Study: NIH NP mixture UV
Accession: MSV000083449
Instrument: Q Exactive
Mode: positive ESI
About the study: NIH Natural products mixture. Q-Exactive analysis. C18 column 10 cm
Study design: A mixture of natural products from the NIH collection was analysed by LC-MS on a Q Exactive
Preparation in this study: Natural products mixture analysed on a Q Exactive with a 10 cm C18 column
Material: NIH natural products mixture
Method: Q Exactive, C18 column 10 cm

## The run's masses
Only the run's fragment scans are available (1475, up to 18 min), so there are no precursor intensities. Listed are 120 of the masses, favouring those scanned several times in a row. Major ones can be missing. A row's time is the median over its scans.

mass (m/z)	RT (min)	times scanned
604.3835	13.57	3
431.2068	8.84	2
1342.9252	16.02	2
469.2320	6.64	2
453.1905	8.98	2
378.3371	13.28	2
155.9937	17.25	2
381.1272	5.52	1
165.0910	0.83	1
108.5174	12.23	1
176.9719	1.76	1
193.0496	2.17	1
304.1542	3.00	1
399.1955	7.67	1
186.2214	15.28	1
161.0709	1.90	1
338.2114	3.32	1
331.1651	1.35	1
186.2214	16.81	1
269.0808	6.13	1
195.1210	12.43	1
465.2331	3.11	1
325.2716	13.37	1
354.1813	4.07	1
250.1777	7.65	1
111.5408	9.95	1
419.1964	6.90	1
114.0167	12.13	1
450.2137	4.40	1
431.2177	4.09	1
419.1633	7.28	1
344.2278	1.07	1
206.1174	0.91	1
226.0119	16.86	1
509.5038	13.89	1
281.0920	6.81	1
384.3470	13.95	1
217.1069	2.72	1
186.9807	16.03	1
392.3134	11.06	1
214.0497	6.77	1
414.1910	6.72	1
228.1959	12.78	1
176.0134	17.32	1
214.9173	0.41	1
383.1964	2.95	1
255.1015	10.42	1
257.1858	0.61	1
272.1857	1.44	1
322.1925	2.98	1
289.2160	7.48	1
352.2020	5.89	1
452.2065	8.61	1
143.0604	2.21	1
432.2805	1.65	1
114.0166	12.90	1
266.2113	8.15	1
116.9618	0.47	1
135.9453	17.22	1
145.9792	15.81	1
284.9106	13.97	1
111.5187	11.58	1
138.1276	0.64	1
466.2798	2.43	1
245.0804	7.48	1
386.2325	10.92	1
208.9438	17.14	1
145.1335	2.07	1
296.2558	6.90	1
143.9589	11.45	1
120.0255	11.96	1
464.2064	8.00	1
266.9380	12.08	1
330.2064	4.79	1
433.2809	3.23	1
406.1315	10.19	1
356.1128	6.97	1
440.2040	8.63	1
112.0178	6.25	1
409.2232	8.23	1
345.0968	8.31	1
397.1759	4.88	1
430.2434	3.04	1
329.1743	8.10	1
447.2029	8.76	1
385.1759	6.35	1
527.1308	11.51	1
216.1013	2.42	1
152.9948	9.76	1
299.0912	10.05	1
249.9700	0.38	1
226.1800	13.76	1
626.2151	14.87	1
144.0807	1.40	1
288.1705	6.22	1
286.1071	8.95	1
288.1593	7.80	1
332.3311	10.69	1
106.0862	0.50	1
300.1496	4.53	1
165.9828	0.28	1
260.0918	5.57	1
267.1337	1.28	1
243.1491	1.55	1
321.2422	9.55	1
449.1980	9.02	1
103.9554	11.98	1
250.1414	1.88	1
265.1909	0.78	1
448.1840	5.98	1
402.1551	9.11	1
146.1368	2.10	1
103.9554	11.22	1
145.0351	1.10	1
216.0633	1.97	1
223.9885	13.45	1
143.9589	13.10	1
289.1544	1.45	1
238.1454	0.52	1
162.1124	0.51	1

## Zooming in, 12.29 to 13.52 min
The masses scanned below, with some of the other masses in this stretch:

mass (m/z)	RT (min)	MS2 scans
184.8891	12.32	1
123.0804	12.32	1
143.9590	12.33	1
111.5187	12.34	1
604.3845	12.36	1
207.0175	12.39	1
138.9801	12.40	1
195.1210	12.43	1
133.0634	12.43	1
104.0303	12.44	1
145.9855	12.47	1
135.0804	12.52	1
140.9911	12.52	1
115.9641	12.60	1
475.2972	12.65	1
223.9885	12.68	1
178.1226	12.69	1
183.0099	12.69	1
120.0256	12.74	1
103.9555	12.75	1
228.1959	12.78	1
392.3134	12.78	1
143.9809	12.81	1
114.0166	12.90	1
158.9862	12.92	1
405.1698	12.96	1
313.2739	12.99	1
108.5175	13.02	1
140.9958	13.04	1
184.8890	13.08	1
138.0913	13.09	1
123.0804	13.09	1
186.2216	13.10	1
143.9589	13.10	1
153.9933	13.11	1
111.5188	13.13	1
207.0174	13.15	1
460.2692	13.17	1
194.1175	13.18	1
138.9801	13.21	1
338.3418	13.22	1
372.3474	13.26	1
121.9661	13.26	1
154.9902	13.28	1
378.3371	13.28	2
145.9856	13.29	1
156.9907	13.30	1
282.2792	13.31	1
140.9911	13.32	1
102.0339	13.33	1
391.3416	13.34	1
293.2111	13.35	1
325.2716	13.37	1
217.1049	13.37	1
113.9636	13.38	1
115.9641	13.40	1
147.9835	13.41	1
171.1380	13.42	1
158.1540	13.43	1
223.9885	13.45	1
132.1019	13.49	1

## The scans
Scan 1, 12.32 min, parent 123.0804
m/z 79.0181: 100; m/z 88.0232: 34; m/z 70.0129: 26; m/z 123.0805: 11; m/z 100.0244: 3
Likely formula C8H10O ([M+H]+, ion C8H11O+). (p = 0.91).
Structure candidates for C8H10O [M+H]+, most likely first:
  4-Methylbenzyl alcohol, Cc1ccc(CO)cc1 (26%)
  none of these (74%)
Peaks:
  79.0181 C5H3O+ (loss of C3H8)
  123.0805 C8H11O+ precursor

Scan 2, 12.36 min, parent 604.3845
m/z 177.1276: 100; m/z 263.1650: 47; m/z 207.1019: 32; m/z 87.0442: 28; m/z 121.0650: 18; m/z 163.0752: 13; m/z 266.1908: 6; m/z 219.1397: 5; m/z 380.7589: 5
Cc1cc(CCC(=O)OCCOCCOCCOC(=O)CCc2cc(C)c(O)c(C(C)(C)C)c2)cc(C(C)(C)C)c1O or a close isomer (C34H50O8, [M+NH4]+). (p = 0.94).
Structure candidates for C34H50O8 [M+NH4]+, most likely first:
  Cc1cc(CCC(=O)OCCOCCOCCOC(=O)CCc2cc(C)c(O)c(C(C)(C)C)c2)cc(C(C)(C)C)c1O (42%)
  none of these (58%)
Peaks:
  87.0442 C4H7O2+
  121.0650 C8H9O+
  163.0752 C10H11O2+
  177.1276 C12H17O+
  207.1019 C12H15O3+
  263.1650 C16H23O3+
  266.1908 C19H24N+

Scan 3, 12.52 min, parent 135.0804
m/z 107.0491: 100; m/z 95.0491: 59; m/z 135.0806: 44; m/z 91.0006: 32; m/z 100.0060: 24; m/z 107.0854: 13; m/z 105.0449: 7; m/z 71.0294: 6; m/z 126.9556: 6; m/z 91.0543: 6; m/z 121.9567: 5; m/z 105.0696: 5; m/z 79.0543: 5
Ion formula C9H11O+; adduct and structure open. (p = 0.97).
Peaks:
  79.0543 C6H7+ (loss of C3H4O)
  91.0543 C7H7+ (loss of C2H4O)
  95.0491 C6H7O+ (loss of C3H4)
  105.0696 C8H9+ (loss of CH2O)
  107.0491 C7H7O+ (loss of C2H4)
  107.0854 C8H11+ (loss of CO)
  135.0806 C9H11O+ precursor

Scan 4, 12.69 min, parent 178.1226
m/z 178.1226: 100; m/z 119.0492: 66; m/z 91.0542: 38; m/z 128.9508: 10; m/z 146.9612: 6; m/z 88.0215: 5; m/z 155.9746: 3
Ion formula C11H16NO+; adduct and structure open. (p = 1.00).
Peaks:
  91.0542 C7H7+ (loss of C4H9NO)
  119.0492 C8H7O+ (loss of C3H9N)
  178.1226 C11H16NO+ precursor

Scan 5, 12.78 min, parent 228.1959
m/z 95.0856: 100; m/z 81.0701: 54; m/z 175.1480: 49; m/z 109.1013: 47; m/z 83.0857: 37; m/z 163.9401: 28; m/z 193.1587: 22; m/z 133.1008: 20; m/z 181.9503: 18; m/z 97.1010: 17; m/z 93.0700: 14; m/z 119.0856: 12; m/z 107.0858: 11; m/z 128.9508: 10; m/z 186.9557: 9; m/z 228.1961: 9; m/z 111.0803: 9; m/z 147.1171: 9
Ion formula C13H26NO2+; adduct and structure open. (p = 1.00).
Peaks:
  81.0701 C6H9+
  83.0857 C6H11+
  93.0700 C7H9+
  95.0856 C7H11+
  97.1010 C7H13+
  107.0858 C8H11+
  109.1013 C8H13+
  111.0803 C7H11O+
  119.0856 C9H11+
  133.1008 C10H13+
  147.1171 C11H15+
  175.1480 C13H19+ (loss of 2 H2O + NH3)
  193.1587 C13H21O+ (loss of H2O + NH3)
  228.1961 C13H26NO2+ precursor

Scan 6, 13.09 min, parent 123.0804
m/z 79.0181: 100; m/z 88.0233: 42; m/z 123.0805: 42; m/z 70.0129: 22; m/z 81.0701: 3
Likely formula C8H10O ([M+H]+, ion C8H11O+). (p = 0.96).
Peaks:
  79.0181 C5H3O+ (loss of C3H8)
  123.0805 C8H11O+ precursor

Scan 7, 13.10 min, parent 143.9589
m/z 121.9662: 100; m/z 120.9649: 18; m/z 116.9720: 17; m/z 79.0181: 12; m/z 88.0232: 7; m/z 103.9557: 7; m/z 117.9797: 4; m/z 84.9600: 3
Likely inorganic or metal-containing ion. (p = 0.80)

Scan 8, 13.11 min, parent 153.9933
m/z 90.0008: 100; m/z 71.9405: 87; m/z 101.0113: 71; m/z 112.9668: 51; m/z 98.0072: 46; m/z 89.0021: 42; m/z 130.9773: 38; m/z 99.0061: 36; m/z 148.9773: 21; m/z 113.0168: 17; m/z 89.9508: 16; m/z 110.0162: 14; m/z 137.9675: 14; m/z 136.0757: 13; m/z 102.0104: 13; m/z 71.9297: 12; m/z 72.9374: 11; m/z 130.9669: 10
Formula: undetermined. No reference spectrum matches.

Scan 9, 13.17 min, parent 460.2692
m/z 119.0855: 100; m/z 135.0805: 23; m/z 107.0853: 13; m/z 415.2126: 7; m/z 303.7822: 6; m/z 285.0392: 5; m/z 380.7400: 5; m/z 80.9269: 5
Ranked ion formulas (unconfirmed): C26H38NO6+, score 0.81. Under C26H38NO6+: peaks explained: 415.2126 C24H31O6+, 135.0805 C9H11O+, 119.0855 C9H11+, 107.0853 C8H11+. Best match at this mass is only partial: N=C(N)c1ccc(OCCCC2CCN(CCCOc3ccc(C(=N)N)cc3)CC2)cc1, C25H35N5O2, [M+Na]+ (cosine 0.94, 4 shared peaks).

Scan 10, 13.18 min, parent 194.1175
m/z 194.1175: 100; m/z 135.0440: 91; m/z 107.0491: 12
Ion formula C11H16NO2+; adduct and structure open. (p = 0.99).
Peaks:
  107.0491 C7H7O+ (loss of C4H9NO)
  135.0440 C8H7O2+ (loss of C3H9N)
  194.1175 C11H16NO2+ precursor

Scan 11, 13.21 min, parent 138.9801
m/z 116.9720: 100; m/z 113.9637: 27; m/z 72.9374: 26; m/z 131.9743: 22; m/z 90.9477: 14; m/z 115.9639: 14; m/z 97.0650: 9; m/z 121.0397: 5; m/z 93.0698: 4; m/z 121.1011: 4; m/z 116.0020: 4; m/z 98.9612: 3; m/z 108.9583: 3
Likely inorganic or metal-containing ion. (p = 0.80)

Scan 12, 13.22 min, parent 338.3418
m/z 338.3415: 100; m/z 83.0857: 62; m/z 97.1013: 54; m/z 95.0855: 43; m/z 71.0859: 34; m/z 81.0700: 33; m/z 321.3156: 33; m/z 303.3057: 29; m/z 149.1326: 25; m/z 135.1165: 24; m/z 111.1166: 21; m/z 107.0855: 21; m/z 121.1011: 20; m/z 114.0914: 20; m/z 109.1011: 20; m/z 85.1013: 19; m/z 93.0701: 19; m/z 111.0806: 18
FA 22:1 amide, C22H43NO, [M+H]+ (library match). The chain is known only by its carbons and double bonds.
Peaks:
  71.0859 C5H11+
  81.0700 C6H9+
  83.0857 C6H11+
  85.1013 C6H13+
  93.0701 C7H9+
  95.0855 C7H11+
  97.1013 C7H13+
  107.0855 C8H11+
  109.1011 C8H13+
  111.0806 C7H11O+
  111.1166 C8H15+
  114.0914 C6H12NO+
  121.1011 C9H13+
  135.1165 C10H15+
  149.1326 C11H17+
  321.3156 C22H41O+ (loss of NH3)
  338.3415 C22H44NO+ precursor

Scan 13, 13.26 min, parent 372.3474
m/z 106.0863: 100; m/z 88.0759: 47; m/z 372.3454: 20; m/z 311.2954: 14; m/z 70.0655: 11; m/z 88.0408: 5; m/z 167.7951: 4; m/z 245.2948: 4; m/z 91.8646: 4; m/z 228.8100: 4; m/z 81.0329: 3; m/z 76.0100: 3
[M+H]+ of C22H45NO3; probably N,N-bis(2-hydroxyethyl)octadecanamide, CCCCCCCCCCCCCCCCCC(=O)N(CCO)CCO or a near isomer. (p = 0.76).
Peaks:
  70.0655 C4H8N+
  88.0759 C4H10NO+
  106.0863 C4H12NO2+
  372.3454 C22H46NO3+ precursor

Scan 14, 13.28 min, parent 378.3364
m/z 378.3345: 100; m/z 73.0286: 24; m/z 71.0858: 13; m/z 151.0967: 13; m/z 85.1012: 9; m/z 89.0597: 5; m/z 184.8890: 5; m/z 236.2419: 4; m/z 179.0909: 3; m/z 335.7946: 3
Formula: undetermined. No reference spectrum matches.

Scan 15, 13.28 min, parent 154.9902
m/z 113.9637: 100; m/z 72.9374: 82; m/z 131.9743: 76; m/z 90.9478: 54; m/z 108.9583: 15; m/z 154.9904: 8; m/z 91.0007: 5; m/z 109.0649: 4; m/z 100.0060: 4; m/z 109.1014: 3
Likely inorganic or metal-containing ion. (p = 0.80)

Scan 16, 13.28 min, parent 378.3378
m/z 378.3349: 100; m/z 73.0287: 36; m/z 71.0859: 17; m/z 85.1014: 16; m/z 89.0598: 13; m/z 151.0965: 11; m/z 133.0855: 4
Formula: undetermined. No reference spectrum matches.

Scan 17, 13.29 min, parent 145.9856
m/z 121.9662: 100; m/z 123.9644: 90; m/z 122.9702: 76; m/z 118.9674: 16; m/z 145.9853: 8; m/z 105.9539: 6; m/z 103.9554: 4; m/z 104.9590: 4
Likely inorganic or metal-containing ion. (p = 0.80)

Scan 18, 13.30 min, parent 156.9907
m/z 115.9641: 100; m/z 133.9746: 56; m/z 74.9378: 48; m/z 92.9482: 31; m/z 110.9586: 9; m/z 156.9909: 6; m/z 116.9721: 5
Likely inorganic or metal-containing ion. (p = 0.80)

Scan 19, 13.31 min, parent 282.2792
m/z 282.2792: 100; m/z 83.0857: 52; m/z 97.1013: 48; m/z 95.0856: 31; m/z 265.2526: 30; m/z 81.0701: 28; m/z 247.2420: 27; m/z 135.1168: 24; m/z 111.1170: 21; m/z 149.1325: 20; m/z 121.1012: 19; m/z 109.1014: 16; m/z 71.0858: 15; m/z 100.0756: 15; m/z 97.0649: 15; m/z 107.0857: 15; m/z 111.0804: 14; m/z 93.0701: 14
Tentatively the lipid FA 18:1 amide (C18H35NO, [M+H]+). (p = 0.52).
Peaks:
  71.0858 C5H11+
  81.0701 C6H9+
  83.0857 C6H11+
  93.0701 C7H9+
  95.0856 C7H11+
  97.0649 C6H9O+
  97.1013 C7H13+
  100.0756 C5H10NO+
  107.0857 C8H11+
  109.1014 C8H13+
  111.0804 C7H11O+
  111.1170 C8H15+
  121.1012 C9H13+
  135.1168 C10H15+
  149.1325 C11H17+
  247.2420 C18H31+ (loss of H2O + NH3)
  265.2526 C18H33O+ (loss of NH3)
  282.2792 C18H36NO+ precursor

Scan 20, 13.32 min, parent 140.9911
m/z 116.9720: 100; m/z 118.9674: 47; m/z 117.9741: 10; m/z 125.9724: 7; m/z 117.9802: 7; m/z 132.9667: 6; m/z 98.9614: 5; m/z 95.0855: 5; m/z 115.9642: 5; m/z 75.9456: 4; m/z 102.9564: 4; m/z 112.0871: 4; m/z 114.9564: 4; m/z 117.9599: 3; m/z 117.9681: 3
Likely inorganic or metal-containing ion. (p = 0.80)

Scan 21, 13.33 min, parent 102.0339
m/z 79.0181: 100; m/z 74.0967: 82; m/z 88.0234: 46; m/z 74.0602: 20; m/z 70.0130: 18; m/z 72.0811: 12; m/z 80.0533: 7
Formula: undetermined. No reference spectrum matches.

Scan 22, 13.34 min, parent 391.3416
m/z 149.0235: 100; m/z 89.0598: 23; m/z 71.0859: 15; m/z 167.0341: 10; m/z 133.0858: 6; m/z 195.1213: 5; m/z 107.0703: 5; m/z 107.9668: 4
Ion formula probably C22H47O5+.

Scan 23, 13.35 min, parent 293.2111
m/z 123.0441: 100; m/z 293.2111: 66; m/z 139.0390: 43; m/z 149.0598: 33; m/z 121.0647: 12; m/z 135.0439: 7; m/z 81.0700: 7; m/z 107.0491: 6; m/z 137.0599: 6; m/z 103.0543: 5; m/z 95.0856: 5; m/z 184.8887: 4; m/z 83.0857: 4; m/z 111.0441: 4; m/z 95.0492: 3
C18H28O3, [M+H]+: CCCCCCCCCCCC(=O)c1c(O)cccc1O or an isomer (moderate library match). Branching and double-bond position are not determined by this spectrum.
Peaks:
  95.0492 C6H7O+
  103.0543 C8H7+
  107.0491 C7H7O+
  111.0441 C6H7O2+
  121.0647 C8H9O+
  123.0441 C7H7O2+
  135.0439 C8H7O2+
  137.0599 C8H9O2+
  139.0390 C7H7O3+
  149.0598 C9H9O2+
  293.2111 C18H29O3+ precursor

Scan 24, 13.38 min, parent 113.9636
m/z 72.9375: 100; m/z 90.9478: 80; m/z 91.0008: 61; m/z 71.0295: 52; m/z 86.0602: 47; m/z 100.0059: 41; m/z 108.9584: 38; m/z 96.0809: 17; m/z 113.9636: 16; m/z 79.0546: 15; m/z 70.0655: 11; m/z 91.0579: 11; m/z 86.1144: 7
Probably not a sample metabolite as such: iron adduct ion, FeC2H4NO+. (p = 0.97)

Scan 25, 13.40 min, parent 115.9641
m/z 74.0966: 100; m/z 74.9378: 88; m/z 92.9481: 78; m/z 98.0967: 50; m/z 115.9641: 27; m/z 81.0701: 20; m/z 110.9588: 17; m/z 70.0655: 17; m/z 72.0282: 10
Likely inorganic or metal-containing ion. (p = 0.80)

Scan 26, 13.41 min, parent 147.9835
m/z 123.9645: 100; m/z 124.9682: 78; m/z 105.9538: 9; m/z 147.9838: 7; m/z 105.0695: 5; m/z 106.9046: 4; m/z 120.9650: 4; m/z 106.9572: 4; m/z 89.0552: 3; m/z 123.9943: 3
Likely inorganic or metal-containing ion. (p = 0.80)

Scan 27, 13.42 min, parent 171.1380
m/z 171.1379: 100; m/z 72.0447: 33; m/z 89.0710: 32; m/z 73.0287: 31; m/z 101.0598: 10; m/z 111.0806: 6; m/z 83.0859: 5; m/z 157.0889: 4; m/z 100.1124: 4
Ion formula C10H19O2+; adduct and structure open.

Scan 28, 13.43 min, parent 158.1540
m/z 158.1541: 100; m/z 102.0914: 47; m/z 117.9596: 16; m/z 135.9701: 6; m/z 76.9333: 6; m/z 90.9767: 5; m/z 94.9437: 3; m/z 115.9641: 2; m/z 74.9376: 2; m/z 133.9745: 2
Likely formula C9H19NO ([M+H]+, ion C9H20NO+). (p = 0.88).
Peaks:
  102.0914 C5H12NO+ (loss of C4H8)
  158.1541 C9H20NO+ precursor

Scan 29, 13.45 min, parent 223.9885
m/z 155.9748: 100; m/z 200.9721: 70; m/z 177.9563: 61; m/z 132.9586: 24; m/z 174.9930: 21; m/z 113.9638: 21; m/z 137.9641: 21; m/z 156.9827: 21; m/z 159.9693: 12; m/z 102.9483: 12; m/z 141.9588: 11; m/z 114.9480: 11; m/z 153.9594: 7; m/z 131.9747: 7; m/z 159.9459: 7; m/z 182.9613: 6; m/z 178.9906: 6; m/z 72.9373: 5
Likely inorganic or metal-containing ion. (p = 0.80)

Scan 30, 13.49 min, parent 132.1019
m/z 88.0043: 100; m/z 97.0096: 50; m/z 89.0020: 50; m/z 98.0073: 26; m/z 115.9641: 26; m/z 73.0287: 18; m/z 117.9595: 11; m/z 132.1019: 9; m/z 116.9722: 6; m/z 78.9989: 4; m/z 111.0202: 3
Ion formula C6H14NO2+; adduct and structure open. Some main peaks are unassigned, so the spectrum may be mixed.

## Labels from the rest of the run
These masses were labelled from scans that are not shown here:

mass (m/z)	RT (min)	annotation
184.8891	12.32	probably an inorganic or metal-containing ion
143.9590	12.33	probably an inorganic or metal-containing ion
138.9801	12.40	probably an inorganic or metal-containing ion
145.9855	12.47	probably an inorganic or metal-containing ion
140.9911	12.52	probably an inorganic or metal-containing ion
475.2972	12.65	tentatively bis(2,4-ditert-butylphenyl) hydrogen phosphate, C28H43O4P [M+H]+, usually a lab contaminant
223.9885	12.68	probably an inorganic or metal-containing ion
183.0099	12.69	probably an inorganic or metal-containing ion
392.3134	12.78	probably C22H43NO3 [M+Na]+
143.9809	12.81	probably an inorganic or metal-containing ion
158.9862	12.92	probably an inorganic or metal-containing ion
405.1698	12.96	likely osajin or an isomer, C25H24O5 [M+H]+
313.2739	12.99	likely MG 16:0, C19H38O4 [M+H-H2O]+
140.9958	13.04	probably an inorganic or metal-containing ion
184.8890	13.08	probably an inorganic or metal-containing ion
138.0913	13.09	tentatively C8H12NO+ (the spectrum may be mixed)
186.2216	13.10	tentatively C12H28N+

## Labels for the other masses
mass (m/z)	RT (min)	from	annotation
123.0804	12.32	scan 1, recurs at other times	probably C8H10O [M+H]+ (perhaps background, or a peak's tail)
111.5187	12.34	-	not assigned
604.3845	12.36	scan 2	Cc1cc(CCC(=O)OCCOCCOCCOC(=O)CCc2cc(C)c(O)c(C(C)(C)C)c2)cc(C(C)(C)C)c1O or an isomer, C34H50O8 [M+NH4]+, usually a lab contaminant
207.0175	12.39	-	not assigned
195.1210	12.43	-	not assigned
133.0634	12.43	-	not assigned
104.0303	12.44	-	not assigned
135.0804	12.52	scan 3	C9H11O+
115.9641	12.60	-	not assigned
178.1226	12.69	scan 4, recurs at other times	C11H16NO+ (perhaps background, or a peak's tail)
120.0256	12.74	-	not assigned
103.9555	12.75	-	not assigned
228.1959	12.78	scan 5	C13H26NO2+
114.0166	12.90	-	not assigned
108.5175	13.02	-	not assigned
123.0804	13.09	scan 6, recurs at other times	probably C8H10O [M+H]+ (perhaps background, or a peak's tail)
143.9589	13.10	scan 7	probably an inorganic or metal-containing ion
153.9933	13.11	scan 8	not assigned
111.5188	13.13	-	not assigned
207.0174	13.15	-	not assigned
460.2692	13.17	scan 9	not assigned
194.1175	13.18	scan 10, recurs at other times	C11H16NO2+ (perhaps background, or a peak's tail)
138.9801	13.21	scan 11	probably an inorganic or metal-containing ion
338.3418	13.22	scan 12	putatively FA 22:1 amide, C22H43NO [M+H]+, usually a lab contaminant
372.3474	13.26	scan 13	likely N,N-bis(2-hydroxyethyl)octadecanamide or an isomer, C22H45NO3 [M+H]+, usually a lab contaminant
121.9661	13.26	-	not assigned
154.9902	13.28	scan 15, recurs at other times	probably an inorganic or metal-containing ion (perhaps background, or a peak's tail)
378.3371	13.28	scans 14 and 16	not assigned
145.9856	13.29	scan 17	probably an inorganic or metal-containing ion
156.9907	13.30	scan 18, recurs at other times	probably an inorganic or metal-containing ion (perhaps background, or a peak's tail)
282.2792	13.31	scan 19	tentatively FA 18:1 amide, C18H35NO [M+H]+, usually a lab contaminant
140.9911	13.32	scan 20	probably an inorganic or metal-containing ion
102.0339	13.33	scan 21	not assigned
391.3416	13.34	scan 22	tentatively C22H47O5+
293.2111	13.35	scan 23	tentatively CCCCCCCCCCCC(=O)c1c(O)cccc1O or an isomer, C18H28O3 [M+H]+
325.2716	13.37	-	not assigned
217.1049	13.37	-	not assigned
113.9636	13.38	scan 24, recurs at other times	probably an iron adduct ion (perhaps background, or a peak's tail)
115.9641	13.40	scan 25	probably an inorganic or metal-containing ion
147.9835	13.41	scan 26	probably an inorganic or metal-containing ion
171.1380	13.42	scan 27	probably C10H19O2+
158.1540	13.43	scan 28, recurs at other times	probably C9H19NO [M+H]+ (perhaps background, or a peak's tail)
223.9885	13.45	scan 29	probably an inorganic or metal-containing ion
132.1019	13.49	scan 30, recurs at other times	probably C6H14NO2+ (the spectrum may be mixed) (perhaps background, or a peak's tail)